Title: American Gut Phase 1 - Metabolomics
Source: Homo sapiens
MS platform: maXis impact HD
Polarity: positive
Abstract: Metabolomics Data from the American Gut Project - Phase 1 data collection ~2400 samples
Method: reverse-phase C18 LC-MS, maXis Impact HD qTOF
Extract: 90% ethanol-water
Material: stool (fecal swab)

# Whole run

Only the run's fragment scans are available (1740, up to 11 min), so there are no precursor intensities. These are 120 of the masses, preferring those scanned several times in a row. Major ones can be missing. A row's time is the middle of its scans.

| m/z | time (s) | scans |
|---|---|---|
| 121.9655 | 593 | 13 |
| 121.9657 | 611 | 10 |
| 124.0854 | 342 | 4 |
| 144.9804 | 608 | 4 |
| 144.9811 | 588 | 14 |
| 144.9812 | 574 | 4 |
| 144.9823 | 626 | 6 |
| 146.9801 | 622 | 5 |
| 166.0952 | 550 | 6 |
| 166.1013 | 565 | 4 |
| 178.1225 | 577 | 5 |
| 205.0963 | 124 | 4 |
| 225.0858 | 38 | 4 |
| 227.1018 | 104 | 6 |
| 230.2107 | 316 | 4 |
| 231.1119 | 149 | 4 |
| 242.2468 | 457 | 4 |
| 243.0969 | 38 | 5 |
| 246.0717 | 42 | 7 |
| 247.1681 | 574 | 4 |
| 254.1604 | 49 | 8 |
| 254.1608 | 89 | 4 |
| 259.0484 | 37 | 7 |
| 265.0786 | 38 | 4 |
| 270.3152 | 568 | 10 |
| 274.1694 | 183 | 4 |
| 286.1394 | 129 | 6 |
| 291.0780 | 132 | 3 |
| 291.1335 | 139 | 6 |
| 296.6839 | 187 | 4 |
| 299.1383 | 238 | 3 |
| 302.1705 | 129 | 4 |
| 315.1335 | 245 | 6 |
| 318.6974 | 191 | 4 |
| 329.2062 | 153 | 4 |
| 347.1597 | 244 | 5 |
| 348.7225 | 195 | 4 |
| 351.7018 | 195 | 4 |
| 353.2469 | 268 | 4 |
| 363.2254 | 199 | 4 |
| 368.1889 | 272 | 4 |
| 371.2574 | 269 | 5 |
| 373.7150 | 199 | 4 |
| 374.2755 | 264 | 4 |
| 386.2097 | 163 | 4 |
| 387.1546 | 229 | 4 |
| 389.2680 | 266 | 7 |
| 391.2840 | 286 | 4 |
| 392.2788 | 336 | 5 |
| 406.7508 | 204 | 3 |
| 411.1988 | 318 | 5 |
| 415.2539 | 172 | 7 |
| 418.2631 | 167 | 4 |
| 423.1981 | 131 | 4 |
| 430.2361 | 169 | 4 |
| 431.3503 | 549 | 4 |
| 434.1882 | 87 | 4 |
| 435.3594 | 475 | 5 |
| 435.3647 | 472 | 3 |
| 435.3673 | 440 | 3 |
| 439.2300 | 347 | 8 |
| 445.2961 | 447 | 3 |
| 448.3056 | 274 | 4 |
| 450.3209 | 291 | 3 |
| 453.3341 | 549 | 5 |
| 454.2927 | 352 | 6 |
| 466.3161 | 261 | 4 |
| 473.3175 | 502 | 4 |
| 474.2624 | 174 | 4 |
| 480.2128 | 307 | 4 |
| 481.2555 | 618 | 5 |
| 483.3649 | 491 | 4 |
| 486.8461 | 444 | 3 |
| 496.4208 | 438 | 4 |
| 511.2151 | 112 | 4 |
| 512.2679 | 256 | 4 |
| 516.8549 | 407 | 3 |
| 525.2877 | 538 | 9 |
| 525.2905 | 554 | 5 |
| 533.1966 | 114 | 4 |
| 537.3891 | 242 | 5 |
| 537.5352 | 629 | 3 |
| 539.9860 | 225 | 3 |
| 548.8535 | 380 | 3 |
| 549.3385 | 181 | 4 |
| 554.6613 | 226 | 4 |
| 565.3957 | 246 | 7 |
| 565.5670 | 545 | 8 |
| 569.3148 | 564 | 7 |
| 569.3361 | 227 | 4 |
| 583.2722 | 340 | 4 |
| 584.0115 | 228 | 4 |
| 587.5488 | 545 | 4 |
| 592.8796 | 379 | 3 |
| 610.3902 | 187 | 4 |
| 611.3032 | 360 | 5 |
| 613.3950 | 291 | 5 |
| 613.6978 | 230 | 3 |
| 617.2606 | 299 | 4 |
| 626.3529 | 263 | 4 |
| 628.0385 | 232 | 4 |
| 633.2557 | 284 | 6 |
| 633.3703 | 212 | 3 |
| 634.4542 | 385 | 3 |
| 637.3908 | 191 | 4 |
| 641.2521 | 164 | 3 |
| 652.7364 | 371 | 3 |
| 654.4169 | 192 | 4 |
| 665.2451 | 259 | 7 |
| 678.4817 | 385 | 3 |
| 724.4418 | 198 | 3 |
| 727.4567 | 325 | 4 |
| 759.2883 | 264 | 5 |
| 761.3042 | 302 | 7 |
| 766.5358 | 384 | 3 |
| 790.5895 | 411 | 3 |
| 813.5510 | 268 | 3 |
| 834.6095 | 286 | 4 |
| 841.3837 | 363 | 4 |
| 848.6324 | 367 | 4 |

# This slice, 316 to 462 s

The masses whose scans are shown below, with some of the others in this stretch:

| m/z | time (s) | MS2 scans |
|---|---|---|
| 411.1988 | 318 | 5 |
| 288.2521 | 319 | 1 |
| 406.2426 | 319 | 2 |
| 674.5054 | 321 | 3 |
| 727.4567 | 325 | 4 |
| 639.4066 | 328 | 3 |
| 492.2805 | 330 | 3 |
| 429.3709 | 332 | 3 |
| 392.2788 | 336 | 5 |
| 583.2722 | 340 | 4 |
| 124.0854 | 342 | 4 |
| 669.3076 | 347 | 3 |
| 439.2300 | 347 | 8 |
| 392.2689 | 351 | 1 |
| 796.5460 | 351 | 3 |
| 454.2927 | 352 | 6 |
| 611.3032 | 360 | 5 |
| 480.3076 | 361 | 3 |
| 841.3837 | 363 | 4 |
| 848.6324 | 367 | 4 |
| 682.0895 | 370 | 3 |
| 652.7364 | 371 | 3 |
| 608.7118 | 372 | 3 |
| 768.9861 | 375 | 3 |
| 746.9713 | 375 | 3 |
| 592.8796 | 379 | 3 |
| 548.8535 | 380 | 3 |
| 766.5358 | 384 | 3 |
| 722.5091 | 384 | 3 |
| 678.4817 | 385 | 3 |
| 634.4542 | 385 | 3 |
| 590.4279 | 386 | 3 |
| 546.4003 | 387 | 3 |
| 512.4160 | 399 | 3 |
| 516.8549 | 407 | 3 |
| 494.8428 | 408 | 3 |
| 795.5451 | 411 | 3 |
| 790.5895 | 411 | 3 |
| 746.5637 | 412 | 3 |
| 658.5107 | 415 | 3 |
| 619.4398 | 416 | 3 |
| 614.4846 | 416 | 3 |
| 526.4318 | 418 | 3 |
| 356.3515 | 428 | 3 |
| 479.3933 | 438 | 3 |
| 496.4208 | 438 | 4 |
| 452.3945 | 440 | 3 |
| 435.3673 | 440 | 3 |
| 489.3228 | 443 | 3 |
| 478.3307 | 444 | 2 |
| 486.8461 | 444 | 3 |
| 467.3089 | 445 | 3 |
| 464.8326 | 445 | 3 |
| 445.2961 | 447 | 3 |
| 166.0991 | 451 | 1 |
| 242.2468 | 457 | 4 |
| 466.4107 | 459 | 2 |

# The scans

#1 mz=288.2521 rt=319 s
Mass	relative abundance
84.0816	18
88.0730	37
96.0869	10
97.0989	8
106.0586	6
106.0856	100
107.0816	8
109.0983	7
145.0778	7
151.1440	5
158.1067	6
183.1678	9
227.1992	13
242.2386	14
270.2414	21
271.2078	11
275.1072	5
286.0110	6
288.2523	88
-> Tentatively Lauryl diethanolamide, CCCCCCCCCCCC(=O)N(CCO)CCO or a related isomer (C16H33NO3, [M+H]+). A better scan would help confirm this.
Fragment ions:
  288.2523 precursor
  270.2414 C16H32NO2+ (loss of H2O)
  227.1992 C14H27O2+ (loss of C2H7NO)
  106.0856 C4H12NO2+
Ranked candidates for C16H33NO3 [M+H]+:
  Lauryl diethanolamide, CCCCCCCCCCCC(=O)N(CCO)CCO, p=35%
  other, p=65%

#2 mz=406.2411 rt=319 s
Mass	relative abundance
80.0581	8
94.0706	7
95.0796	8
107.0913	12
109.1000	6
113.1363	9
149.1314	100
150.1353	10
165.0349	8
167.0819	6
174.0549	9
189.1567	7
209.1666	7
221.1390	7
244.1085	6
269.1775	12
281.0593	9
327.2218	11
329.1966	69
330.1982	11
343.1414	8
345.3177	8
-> Ion formula probably C19H36NO8+. A better scan would help confirm this.
Fragment ions:
  269.1775 C18H23NO+•
  174.0549 C10H8NO2+
  149.1314 C11H17+
  109.1000 C8H13+

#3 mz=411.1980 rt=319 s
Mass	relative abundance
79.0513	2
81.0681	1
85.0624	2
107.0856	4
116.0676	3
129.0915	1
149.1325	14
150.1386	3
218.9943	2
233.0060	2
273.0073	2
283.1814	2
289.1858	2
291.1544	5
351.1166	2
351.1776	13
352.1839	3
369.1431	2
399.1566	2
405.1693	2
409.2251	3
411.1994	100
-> Ion formula probably C19H32NaO8+.
Fragment ions:
  411.1994 precursor
  291.1544 C15H24NaO4+
  149.1325 C11H17+
  107.0856 C8H11+

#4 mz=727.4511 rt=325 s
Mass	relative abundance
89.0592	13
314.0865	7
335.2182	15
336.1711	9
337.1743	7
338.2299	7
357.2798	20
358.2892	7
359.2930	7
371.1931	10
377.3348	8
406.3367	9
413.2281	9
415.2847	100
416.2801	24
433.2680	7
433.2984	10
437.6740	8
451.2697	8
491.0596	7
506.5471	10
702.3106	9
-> Fragments with one fitting formula: 89.0592 C4H9O2+.

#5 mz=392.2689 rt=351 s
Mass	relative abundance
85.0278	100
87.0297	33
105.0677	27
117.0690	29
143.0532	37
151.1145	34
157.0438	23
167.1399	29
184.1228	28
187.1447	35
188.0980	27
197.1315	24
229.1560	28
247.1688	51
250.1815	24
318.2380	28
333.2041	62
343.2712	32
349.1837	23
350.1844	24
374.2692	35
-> Fragments with one fitting formula: 117.0690 C9H9+, 85.0278 C4H5O2+.

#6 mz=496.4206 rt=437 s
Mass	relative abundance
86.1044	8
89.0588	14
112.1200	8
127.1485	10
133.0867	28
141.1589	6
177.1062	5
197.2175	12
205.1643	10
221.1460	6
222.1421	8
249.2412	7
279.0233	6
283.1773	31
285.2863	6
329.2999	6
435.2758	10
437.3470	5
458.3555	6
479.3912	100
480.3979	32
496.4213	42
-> Ion formula probably C26H58NO7+.
Fragment ions:
  496.4213 precursor
  479.3912 C26H55O7+ (loss of NH3)
  437.3470 C23H49O7+ (loss of C3H9N)
  127.1485 C9H19+
Ranked candidates for C26H54O7 [M+NH4]+:
  3,6,9,12,15,18-Hexaoxadotriacontan-1-ol, CCCCCCCCCCCCCCOCCOCCOCCOCCOCCOCCO, p=39%
  other, p=61%

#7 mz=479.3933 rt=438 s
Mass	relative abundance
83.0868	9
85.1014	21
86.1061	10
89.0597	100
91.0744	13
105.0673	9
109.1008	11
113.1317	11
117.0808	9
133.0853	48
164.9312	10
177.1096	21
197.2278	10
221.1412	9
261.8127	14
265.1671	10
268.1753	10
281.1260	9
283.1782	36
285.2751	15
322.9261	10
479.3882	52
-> Fragments with one fitting formula: 113.1317 C8H17+, 109.1008 C8H13+, 91.0744 C4H11O2+, 89.0597 C4H9O2+, 85.1014 C6H13+. Often a marker: 89.0597 (polyethylene glycol unit); isomers are possible.

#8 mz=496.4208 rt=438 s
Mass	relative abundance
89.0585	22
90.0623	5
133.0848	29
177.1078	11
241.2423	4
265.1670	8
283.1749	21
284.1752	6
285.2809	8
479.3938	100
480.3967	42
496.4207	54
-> Tentatively 3,6,9,12,15,18-Hexaoxadotriacontan-1-ol, CCCCCCCCCCCCCCOCCOCCOCCOCCOCCOCCO or a related isomer (C26H54O7, [M+NH4]+). Class: Organooxygen compounds.
Fragment ions:
  496.4207 precursor
  479.3938 C26H55O7+ (loss of NH3)
  283.1749 C12H27O7+

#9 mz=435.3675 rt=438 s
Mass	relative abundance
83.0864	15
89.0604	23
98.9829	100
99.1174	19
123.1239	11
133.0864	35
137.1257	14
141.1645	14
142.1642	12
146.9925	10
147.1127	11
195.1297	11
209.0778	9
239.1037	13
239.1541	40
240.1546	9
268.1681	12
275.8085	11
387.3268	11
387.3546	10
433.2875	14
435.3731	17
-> Composition C24H51O6+; not identified further. A better scan would help confirm this. Much of the strong signal is not assigned to this ion.

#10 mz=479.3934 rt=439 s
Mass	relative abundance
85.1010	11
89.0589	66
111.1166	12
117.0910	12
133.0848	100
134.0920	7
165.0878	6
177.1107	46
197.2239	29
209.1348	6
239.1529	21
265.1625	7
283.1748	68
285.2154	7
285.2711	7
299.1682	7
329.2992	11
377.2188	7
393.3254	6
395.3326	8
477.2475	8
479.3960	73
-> Elutes with scan 8, and together they fit one molecule, C26H54O7, as [M+NH4]+ there and [M+H]+ here. From this scan alone: Ranked ion formulas (unconfirmed): C26H55O7+ 0.56. Top candidate: [M+H]+ of C26H54O7. If C26H55O7+: peaks explained: 283.1748 C12H27O7+, 265.1625 C12H25O6+, 117.0910 C6H13O2+, 111.1166 C8H15+, 85.1010 C6H13+.

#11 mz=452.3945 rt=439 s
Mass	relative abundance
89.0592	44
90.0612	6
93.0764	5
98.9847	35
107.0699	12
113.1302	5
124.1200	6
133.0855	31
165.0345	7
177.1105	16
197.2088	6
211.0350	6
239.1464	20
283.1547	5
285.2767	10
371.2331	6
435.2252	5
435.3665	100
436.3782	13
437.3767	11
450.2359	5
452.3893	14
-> Likely formula C24H50O6 ([M+NH4]+, ion C24H54NO6+). Class: Organooxygen compounds. A better scan would help confirm this.
Fragment ions:
  452.3893 precursor
  435.3665 C24H51O6+ (loss of NH3)
  239.1464 C10H23O6+
  107.0699 C4H11O3+
Ranked candidates for C24H50O6 [M+NH4]+:
  CCCCCCCCCCCCCCOCCOCCOCCOCCOCCO, p=47%
  other, p=53%

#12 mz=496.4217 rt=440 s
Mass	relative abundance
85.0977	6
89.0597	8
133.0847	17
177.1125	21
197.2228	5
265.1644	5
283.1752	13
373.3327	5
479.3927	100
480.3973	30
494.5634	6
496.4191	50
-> Ion formula probably C26H58NO7+. A better scan would help confirm this.
Fragment ions:
  496.4191 precursor
  479.3927 C26H55O7+ (loss of NH3)
  283.1752 C12H27O7+
  265.1644 C12H25O6+
Ranked candidates for C26H54O7 [M+NH4]+:
  3,6,9,12,15,18-Hexaoxadotriacontan-1-ol, CCCCCCCCCCCCCCOCCOCCOCCOCCOCCOCCO, p=25%
  other, p=75%

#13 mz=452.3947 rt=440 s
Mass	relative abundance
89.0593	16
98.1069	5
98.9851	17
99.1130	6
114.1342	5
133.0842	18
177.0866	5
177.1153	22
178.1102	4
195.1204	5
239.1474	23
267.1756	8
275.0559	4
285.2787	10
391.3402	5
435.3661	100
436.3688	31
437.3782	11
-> Ion formula probably C24H54NO6+. Another ion of the same compound would help confirm this.
Fragment ions:
  435.3661 C24H51O6+ (loss of NH3)
  391.3402 C22H47O5+ (loss of C2H7NO)
  239.1474 C10H23O6+

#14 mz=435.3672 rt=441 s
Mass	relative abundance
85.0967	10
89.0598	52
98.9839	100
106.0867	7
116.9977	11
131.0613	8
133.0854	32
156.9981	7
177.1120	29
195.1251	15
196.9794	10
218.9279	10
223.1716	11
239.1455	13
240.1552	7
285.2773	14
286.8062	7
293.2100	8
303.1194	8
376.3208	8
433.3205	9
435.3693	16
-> Appears at about the same time as scan 11, and together they fit one molecule, C24H50O6, as [M+NH4]+ there and [M+H]+ here. So this ion is probably C24H51O6+.

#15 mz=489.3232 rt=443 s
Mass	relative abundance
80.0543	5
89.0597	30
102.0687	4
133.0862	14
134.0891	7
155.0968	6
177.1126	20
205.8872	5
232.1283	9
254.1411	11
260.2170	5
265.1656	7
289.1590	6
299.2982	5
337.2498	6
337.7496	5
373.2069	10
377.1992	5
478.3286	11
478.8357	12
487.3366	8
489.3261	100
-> Fragments with one fitting formula: 133.0862 C6H13O3+, 89.0597 C4H9O2+. Often a marker: 133.0862 (polyethylene glycol unit), 89.0597 (polyethylene glycol unit); isomers are possible.

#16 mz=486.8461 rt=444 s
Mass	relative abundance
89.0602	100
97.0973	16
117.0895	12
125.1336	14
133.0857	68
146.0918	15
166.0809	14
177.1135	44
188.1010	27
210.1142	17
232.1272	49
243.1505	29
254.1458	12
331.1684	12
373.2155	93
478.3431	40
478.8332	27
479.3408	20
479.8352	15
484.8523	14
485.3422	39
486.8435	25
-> Fragments with one fitting formula: 133.0857 C6H13O3+, 89.0602 C4H9O2+. Often a marker: 133.0857 (polyethylene glycol unit), 89.0602 (polyethylene glycol unit); isomers are possible.

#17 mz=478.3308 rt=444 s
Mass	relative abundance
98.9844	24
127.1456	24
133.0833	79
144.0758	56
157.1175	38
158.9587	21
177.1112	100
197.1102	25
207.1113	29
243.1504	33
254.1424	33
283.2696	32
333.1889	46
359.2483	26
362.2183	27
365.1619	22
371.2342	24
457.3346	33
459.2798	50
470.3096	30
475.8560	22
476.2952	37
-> Fragments with one fitting formula: 144.0758 C5H10N3O2+.

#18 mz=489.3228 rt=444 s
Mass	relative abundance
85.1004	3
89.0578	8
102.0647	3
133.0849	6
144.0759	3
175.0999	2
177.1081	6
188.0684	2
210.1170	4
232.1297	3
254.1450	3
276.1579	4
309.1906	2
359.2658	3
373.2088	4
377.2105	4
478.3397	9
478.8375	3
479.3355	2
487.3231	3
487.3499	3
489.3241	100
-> Fragments with one fitting formula: 144.0759 C5H10N3O2+, 85.1004 C6H13+.

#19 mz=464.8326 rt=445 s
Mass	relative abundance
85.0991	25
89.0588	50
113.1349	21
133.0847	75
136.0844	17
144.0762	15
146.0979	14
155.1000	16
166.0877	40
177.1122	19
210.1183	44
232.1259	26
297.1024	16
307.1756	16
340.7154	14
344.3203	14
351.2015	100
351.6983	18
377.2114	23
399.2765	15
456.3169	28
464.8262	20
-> Fragments with one fitting formula: 89.0588 C4H9O2+. Often a marker: 89.0588 (polyethylene glycol unit); isomers are possible.

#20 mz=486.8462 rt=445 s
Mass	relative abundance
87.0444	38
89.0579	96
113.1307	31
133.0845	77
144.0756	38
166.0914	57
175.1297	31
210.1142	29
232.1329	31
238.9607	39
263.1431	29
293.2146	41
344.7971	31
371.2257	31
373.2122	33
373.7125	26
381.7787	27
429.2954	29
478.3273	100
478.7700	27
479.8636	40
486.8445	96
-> Fragments with one fitting formula: 144.0756 C5H10N3O2+, 87.0444 C4H7O2+.

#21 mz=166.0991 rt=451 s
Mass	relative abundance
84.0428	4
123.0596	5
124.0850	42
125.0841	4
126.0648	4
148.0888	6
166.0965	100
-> Neutral losses: H2O to 148.0888.

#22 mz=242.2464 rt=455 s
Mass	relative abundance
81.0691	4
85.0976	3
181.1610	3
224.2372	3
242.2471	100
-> Composition C15H32NO+; not identified further. A better scan would help confirm this.
Fragment ions:
  242.2471 precursor
  224.2372 C15H30N+ (loss of H2O)
  81.0691 C6H9+
Ranked candidates for C15H31NO [M+H]+:
  octapinol, CCCC(CCC)CC1CCN(CCO)CC1, p=11%
  6-Acetamidotridecane, CCCCCCCC(CCCCC)NC(C)=O, p=8%
  other, p=81%

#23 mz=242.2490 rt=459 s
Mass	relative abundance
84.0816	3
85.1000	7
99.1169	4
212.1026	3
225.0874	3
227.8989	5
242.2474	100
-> Ion formula probably C15H32NO+. A better scan would help confirm this.

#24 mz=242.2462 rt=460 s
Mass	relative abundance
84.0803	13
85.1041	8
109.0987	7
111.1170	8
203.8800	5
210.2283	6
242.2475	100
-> Ion formula probably C15H32NO+. A better scan would help confirm this.

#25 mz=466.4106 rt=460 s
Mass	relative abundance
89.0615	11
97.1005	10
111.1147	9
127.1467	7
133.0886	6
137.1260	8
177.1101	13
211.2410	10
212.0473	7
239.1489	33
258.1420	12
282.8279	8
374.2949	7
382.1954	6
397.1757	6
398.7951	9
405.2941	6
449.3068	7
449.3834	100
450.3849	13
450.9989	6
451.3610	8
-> Likely formula C25H52O6 ([M+NH4]+, ion C25H56NO6+). A better scan would help confirm this.
Fragment ions:
  449.3834 C25H53O6+ (loss of NH3)
  239.1489 C10H23O6+
  211.2410 C15H31+
  127.1467 C9H19+
  97.1005 C7H13+
Ranked candidates for C25H52O6 [M+NH4]+:
  CCCCCCCCCCCCCCCOCCOCCOCCOCCOCCO, p=46%
  other, p=54%

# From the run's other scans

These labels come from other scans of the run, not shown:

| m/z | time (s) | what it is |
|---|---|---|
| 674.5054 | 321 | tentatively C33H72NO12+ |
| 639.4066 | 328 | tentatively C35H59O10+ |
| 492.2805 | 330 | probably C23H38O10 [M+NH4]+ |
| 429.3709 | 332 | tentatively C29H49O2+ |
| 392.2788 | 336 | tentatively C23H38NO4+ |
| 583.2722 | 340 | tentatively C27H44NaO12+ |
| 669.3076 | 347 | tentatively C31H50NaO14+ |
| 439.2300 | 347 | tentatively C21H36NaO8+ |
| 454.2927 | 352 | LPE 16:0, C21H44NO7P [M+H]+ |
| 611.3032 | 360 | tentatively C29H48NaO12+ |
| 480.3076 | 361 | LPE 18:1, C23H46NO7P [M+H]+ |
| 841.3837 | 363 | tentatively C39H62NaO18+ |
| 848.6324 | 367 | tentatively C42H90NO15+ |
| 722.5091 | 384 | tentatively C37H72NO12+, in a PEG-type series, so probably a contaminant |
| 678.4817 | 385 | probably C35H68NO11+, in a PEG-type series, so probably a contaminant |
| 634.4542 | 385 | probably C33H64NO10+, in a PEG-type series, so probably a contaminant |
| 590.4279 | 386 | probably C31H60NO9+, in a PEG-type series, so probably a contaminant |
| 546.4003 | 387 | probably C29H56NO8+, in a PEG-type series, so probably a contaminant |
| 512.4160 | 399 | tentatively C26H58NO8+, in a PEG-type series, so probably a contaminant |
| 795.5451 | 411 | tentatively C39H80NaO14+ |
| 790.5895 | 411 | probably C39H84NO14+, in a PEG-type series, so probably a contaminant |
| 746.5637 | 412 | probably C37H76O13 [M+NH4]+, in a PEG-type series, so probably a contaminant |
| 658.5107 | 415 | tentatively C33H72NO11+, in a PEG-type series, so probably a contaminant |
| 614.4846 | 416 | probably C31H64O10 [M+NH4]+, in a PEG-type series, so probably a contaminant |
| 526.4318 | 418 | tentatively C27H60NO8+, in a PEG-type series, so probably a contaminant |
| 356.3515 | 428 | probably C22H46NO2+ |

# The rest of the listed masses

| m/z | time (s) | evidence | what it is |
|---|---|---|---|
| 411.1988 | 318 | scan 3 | tentatively C19H32NaO8+ |
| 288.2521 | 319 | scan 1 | tentatively Lauryl diethanolamide or an isomer, C16H33NO3 [M+H]+, usually a lab contaminant |
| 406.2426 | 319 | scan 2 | tentatively C19H36NO8+ |
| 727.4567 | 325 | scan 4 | unlabelled |
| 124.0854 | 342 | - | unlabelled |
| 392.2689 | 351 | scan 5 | unlabelled |
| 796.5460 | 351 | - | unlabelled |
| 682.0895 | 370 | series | probably an ethoxylated polymer, in a series with steps of C2H4O |
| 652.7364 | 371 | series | probably an ethoxylated polymer, in a series with steps of C2H4O |
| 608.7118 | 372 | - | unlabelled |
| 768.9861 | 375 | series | probably an ethoxylated polymer, in a series with steps of C2H4O |
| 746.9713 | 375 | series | probably an ethoxylated polymer, in a series with steps of C2H4O |
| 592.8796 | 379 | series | probably an ethoxylated polymer, in a series with steps of C2H4O |
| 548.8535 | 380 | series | probably an ethoxylated polymer, in a series with steps of C2H4O |
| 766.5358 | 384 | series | probably an ethoxylated polymer, in a series with steps of C2H4O |
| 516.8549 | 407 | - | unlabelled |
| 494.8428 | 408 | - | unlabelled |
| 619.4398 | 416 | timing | probably [M+Na]+ of the molecule that gives 614.4846 (C31H64O10), in a PEG-type series, so probably a contaminant |
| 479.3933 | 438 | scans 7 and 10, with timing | probably [M+H]+ of the molecule that gives 496.4208 (tentatively 3,6,9,12,15,18-Hexaoxadotriacontan-1-ol or an isomer), usually a lab contaminant |
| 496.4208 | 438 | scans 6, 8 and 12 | tentatively 3,6,9,12,15,18-Hexaoxadotriacontan-1-ol or an isomer, C26H54O7 [M+NH4]+, usually a lab contaminant |
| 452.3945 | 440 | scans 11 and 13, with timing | probably [M+NH4]+ of the molecule that gives 435.3673 (C24H50O6) |
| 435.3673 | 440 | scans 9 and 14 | probably C24H50O6 [M+H]+ (the spectrum may be mixed) |
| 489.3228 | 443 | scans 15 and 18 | unlabelled |
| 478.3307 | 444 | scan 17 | unlabelled |
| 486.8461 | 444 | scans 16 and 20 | unlabelled |
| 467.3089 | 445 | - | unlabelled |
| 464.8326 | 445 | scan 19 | unlabelled |
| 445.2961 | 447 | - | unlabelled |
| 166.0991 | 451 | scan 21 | unlabelled |
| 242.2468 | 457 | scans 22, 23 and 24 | probably C15H32NO+ |
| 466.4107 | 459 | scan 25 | probably C25H52O6 [M+NH4]+ |

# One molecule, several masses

- At 416 s, 2 masses probably come from one molecule, C31H64O10, in a PEG-type series, so probably a contaminant: 614.4846 [M+NH4]+ and 619.4398 [M+Na]+.
- At 438 s, 2 masses probably come from one molecule, tentatively 3,6,9,12,15,18-Hexaoxadotriacontan-1-ol or an isomer (C26H54O7), usually a lab contaminant: 496.4208 [M+NH4]+ and 479.3933 [M+H]+.
- At 440 s, 2 masses probably come from one molecule, C24H50O6: 435.3673 [M+H]+ and 452.3945 [M+NH4]+.